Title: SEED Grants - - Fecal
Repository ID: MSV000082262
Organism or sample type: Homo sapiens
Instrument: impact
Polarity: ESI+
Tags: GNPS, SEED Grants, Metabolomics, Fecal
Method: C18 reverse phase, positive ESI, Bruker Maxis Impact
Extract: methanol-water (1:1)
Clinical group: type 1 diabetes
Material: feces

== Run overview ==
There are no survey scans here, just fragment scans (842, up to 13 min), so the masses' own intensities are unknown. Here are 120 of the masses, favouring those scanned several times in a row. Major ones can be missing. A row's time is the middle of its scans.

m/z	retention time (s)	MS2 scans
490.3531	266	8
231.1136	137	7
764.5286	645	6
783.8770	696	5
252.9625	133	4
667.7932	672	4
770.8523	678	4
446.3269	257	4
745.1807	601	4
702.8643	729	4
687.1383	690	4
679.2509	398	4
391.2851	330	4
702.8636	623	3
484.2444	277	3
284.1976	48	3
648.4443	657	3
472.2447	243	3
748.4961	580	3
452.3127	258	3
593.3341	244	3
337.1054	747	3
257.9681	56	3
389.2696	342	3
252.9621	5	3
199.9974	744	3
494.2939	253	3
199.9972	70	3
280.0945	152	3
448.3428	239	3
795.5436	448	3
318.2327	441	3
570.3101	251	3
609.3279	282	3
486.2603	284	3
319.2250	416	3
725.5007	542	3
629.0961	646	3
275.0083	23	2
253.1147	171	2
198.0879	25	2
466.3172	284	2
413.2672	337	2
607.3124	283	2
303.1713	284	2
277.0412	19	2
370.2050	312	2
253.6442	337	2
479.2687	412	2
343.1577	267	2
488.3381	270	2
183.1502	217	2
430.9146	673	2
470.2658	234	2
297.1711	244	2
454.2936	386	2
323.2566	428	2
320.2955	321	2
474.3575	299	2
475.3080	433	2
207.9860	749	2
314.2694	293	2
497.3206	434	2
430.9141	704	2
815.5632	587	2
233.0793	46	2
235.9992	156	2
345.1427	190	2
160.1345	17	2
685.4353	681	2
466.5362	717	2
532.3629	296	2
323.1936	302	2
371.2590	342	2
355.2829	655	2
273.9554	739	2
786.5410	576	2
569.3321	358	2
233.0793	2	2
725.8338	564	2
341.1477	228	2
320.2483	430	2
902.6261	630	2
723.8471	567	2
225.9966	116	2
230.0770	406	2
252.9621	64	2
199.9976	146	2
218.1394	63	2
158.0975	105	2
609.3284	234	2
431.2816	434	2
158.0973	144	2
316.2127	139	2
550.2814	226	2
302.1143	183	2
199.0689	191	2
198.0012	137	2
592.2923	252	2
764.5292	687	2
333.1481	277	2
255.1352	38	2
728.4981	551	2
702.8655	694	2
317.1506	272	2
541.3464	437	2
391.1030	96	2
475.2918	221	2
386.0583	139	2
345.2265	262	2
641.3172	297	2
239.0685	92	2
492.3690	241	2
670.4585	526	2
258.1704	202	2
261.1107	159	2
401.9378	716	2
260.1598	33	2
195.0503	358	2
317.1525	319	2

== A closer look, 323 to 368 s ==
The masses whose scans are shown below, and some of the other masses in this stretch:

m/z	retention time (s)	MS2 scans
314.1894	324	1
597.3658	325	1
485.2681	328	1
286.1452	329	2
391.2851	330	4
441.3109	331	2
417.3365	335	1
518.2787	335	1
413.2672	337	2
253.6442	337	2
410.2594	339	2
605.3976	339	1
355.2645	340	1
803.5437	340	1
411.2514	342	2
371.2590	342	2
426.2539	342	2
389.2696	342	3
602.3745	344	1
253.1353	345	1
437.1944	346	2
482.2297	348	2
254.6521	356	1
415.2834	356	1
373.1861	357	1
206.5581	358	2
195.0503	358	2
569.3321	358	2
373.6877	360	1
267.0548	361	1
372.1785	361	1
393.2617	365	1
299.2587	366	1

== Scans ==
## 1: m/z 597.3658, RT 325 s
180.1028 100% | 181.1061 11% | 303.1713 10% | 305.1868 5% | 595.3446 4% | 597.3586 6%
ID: Tentatively Stercobilinogen, CCC1C(=O)NC(Cc2[nH]c(Cc3[nH]c(CC4NC(=O)C(C)C4CC)c(C)c3CCC(=O)O)c(CCC(=O)O)c2C)C1C (C33H48N4O6, [M+H]+). Estimated probability 0.70. Class: Tetrapyrroles and derivatives.
Candidates for C33H48N4O6 [M+H]+, with the chance of each:
  0.70 Stercobilinogen, CCC1C(=O)NC(Cc2[nH]c(Cc3[nH]c(CC4NC(=O)C(C)C4CC)c(C)c3CCC(=O)O)c(CCC(=O)O)c2C)C1C
  0.30 other
Peak assignments:
  180.1028 C10H14NO2+
  303.1713 C17H23N2O3+
  305.1868 C17H25N2O3+

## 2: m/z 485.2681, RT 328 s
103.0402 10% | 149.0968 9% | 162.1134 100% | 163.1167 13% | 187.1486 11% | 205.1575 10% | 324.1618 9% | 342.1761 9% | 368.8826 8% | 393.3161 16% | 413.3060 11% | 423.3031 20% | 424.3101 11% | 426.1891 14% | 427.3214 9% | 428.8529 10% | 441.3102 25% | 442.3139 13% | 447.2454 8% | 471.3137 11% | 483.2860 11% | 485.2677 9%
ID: Low-mass fragments fit 103.0402 C4H7O3+. No confident formula. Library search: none.

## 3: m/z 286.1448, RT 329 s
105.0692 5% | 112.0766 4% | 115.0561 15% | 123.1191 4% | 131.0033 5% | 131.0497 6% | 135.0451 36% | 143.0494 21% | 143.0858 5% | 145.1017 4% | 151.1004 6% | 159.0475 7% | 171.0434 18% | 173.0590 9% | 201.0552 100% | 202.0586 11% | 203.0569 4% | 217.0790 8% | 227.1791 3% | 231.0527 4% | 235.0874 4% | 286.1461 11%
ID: Ion formula C17H20NO3+; adduct and structure open. Estimated probability 1.00. Class: Benzodioxoles.
Peak assignments:
  105.0692 C8H9+ loss of C9H11NO3
  131.0497 C9H7O+ loss of C8H13NO2
  135.0451 C8H7O2+ loss of C9H13NO
  143.0494 C10H7O+ loss of C7H13NO2
  143.0858 C11H11+ loss of C6H9NO3
  145.1017 C11H13+ loss of C6H7NO3
  201.0552 C12H9O3+ loss of C5H11N
  286.1461 C17H20NO3+ precursor

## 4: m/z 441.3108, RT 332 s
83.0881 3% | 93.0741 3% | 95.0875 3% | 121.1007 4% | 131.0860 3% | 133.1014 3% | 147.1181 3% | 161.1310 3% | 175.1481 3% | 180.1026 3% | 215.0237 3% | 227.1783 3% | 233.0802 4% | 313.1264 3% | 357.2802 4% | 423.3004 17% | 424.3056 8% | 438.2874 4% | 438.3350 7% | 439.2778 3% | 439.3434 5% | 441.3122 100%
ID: Precursor loses H2O to 423.3004. Low-mass fragments fit 147.1181 C11H15+, 133.1014 C10H13+, 131.0860 C10H11+. No confident formula. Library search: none.

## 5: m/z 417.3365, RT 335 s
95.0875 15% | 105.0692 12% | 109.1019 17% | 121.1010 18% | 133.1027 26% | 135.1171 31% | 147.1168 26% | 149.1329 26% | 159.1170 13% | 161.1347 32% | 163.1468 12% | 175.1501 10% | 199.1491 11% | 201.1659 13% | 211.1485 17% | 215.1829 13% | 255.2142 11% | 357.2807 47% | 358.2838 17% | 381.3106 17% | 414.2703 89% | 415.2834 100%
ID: Ion formula C27H45O3+; adduct and structure open.

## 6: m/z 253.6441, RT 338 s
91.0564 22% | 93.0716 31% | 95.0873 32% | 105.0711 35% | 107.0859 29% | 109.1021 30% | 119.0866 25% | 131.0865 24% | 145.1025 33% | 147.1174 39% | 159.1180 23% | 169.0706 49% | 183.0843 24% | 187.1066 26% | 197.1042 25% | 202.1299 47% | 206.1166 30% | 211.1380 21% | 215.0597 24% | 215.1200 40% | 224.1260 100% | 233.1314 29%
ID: No confident formula. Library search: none.

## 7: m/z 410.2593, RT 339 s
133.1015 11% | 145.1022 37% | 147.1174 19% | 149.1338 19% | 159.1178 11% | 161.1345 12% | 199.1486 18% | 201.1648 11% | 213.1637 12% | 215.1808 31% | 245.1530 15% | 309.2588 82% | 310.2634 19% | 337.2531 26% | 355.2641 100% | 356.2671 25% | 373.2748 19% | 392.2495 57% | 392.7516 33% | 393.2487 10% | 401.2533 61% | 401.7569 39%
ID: Precursor loses H2O to 392.2495. Low-mass fragments fit 161.1345 C12H17+, 159.1178 C12H15+, 149.1338 C11H17+, 147.1174 C11H15+, 145.1022 C11H13+, 133.1015 C10H13+. No confident formula. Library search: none.

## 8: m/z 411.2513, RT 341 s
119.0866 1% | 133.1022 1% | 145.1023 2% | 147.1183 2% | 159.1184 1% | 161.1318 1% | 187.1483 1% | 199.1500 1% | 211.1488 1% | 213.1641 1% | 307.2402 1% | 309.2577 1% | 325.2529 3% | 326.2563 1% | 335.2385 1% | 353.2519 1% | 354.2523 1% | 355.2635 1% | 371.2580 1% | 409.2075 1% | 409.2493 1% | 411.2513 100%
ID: [M+Na]+ of C24H36O4; a weak lead is 3,12-Diketocholanic acid, CC(CCC(=O)O)C1CCC2C3CCC4CC(=O)CCC4(C)C3CC(=O)C12C or something close to it. Estimated probability 0.51. Class: Steroids and steroid derivatives.
Candidates for C24H36O4 [M+Na]+, with the chance of each:
  0.41 3,12-Diketocholanic acid, CC(CCC(=O)O)C1CCC2C3CCC4CC(=O)CCC4(C)C3CC(=O)C12C
  0.05 3,7-Diketocholanic acid, CC(CCC(=O)O)C1CCC2C3C(=O)CC4CC(=O)CCC4(C)C3CCC12C
  0.54 other
Peak assignments:
  119.0866 C9H11+
  133.1022 C10H13+
  145.1023 C11H13+
  147.1183 C11H15+
  159.1184 C12H15+
  187.1483 C14H19+
  199.1500 C15H19+
  211.1488 C16H19+
  325.2529 C21H34NaO+ loss of C3H2O3
  353.2519 C24H33O2+
  354.2523 C22H35NaO2+•

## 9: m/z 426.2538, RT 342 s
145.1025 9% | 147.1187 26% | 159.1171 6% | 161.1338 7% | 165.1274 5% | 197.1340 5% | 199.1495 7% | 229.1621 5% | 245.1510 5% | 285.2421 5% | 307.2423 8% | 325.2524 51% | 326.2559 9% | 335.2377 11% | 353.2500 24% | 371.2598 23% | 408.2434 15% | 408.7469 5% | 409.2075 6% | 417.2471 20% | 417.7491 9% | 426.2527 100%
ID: Precursor loses H2O to 408.2434. Low-mass fragments fit 161.1338 C12H17+, 147.1187 C11H15+, 145.1025 C11H13+. No confident formula. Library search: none.

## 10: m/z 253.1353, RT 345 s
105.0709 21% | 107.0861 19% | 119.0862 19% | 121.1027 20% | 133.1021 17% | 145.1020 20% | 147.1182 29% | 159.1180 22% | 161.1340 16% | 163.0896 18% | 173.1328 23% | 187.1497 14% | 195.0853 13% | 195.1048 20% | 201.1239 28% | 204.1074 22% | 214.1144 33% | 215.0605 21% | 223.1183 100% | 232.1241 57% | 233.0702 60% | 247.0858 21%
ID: Low-mass fragments fit 161.1340 C12H17+, 159.1180 C12H15+, 147.1182 C11H15+, 145.1020 C11H13+, 133.1021 C10H13+, 121.1027 C9H13+, 119.0862 C9H11+, 107.0861 C8H11+, 105.0709 C8H9+. No confident formula. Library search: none.

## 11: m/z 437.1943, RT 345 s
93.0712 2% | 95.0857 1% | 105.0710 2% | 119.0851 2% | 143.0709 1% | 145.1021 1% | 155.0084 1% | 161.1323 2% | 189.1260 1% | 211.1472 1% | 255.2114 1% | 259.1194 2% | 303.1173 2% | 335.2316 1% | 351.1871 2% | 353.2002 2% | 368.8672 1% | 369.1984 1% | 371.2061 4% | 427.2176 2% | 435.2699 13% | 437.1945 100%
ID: Tentative composition C24H30NaO6+.

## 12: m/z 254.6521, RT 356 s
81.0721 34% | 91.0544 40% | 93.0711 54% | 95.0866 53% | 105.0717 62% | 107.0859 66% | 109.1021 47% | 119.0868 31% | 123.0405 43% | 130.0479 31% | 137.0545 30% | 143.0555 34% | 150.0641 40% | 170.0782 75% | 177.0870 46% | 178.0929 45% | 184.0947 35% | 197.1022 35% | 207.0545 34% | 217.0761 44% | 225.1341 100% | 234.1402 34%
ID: No confident formula. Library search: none.

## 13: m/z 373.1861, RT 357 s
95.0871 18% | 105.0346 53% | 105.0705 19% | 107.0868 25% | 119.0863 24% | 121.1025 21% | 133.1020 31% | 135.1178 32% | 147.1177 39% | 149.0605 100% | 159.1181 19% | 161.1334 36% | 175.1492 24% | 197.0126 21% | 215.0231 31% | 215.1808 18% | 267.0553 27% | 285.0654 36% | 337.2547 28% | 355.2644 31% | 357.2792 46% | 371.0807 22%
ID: Low-mass fragments fit 161.1334 C12H17+, 159.1181 C12H15+, 147.1177 C11H15+, 135.1178 C10H15+, 133.1020 C10H13+, 121.1025 C9H13+, 119.0863 C9H11+, 107.0868 C8H11+, 105.0705 C8H9+, 95.0871 C7H11+. No confident formula. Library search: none.

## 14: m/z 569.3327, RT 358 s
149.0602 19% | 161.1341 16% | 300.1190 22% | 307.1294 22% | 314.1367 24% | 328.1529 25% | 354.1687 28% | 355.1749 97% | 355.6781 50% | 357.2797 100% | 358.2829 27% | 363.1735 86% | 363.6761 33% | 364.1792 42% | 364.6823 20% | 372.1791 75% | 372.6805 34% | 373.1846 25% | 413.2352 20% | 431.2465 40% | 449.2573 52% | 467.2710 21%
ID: Low-mass fragments fit 161.1341 C12H17+. No confident formula. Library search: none.

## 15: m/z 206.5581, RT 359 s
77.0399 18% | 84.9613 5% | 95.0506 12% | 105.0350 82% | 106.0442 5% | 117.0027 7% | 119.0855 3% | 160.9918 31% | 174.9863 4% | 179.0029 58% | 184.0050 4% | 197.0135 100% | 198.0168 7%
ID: No confident formula. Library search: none.

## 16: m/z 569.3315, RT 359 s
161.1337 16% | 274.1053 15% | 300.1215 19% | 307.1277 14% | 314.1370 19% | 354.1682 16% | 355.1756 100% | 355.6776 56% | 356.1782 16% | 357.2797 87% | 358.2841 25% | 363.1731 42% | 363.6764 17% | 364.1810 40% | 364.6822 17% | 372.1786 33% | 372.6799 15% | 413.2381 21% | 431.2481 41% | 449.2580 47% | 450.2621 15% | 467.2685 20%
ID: Low-mass fragments fit 161.1337 C12H17+. No confident formula. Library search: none.

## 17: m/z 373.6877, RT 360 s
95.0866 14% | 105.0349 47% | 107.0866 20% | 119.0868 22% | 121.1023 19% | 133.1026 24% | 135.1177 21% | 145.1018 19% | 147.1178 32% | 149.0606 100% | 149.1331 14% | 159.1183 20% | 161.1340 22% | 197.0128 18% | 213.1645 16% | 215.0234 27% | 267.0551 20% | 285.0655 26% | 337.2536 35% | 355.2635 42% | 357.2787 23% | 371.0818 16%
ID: Low-mass fragments fit 161.1340 C12H17+, 159.1183 C12H15+, 149.1331 C11H17+, 147.1178 C11H15+, 145.1018 C11H13+, 135.1177 C10H15+, 133.1026 C10H13+, 121.1023 C9H13+, 119.0868 C9H11+, 107.0866 C8H11+, 95.0866 C7H11+. No confident formula. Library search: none.

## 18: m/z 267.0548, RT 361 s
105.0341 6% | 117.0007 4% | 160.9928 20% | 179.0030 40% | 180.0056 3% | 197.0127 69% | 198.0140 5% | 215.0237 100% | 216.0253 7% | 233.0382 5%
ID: Tentative formulas, best first: C10H11N4O3S+, score 0.86. If right, neutral C10H10N4O3S, [M+H]+. If C10H11N4O3S+: peaks explained: 215.0237 C6H7N4O3S+, 197.0127 C6H5N4O2S+, 105.0341 C7H5O+. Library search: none.

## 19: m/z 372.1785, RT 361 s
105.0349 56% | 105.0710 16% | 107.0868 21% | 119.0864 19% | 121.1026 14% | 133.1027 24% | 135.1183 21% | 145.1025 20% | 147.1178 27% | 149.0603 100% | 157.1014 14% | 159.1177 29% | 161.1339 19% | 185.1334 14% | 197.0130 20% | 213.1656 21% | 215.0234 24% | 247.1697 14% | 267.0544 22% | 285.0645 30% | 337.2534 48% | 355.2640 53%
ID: Low-mass fragments fit 161.1339 C12H17+, 159.1177 C12H15+, 147.1178 C11H15+, 145.1025 C11H13+, 135.1183 C10H15+, 133.1027 C10H13+, 121.1026 C9H13+, 119.0864 C9H11+, 107.0868 C8H11+, 105.0710 C8H9+. No confident formula. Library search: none.

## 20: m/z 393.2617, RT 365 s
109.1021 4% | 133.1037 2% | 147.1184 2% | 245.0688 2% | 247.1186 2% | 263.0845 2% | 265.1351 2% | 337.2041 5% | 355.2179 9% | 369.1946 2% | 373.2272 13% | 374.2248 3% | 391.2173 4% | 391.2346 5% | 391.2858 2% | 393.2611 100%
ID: Low-mass fragments fit 147.1184 C11H15+, 109.1021 C8H13+. No confident formula. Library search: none.

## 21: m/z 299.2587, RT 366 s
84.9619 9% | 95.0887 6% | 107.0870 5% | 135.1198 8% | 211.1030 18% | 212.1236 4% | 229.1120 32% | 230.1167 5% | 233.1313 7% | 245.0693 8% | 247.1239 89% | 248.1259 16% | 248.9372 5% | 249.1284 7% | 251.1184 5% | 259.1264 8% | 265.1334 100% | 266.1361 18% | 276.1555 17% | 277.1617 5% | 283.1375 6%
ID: Ion formula C18H35O3+; adduct and structure open. A better scan would help confirm this. Much of the strong signal is not assigned to this ion.

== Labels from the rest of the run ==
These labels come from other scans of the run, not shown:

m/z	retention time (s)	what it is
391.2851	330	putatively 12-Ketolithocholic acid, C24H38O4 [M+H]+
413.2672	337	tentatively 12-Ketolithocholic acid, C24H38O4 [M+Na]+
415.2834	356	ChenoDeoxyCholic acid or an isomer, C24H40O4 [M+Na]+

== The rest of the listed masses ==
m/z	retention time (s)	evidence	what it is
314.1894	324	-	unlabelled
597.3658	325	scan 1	tentatively Stercobilinogen, C33H48N4O6 [M+H]+
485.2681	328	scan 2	unlabelled
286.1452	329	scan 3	C17H20NO3+
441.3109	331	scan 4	unlabelled
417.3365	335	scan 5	probably C27H45O3+
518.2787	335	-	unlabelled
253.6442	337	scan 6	unlabelled
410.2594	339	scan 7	unlabelled
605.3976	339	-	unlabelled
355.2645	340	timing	probably [M+H-2H2O]+ of the molecule that gives 413.2672 (tentatively 12-Ketolithocholic acid)
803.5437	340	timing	probably [2M+Na]+ of the molecule that gives 413.2672 (tentatively 12-Ketolithocholic acid)
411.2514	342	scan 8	tentatively 3,12-Diketocholanic acid or an isomer, C24H36O4 [M+Na]+
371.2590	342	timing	probably [M+H-H2O]+ of the molecule that gives 411.2514 (tentatively 3,12-Diketocholanic acid or an isomer)
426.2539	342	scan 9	unlabelled
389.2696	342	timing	probably [M+H]+ of the molecule that gives 411.2514 (tentatively 3,12-Diketocholanic acid or an isomer)
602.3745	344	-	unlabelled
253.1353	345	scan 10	unlabelled
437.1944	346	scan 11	tentatively C24H30NaO6+
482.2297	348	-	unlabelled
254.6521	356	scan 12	unlabelled
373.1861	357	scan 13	unlabelled
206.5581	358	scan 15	unlabelled
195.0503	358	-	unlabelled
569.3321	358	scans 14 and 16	unlabelled
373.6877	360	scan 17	unlabelled
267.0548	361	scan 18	unlabelled
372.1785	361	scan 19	unlabelled
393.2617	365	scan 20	unlabelled
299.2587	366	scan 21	probably C18H35O3+ (the spectrum may be mixed)

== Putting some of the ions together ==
- At 337 s, 3 masses probably come from one molecule, tentatively 12-Ketolithocholic acid (C24H38O4): 413.2672 [M+Na]+, 355.2645 [M+H-2H2O]+ and 803.5437 [2M+Na]+.
- At 342 s, 3 masses probably come from one molecule, tentatively 3,12-Diketocholanic acid or an isomer (C24H36O4): 411.2514 [M+Na]+, 389.2696 [M+H]+ and 371.2590 [M+H-H2O]+.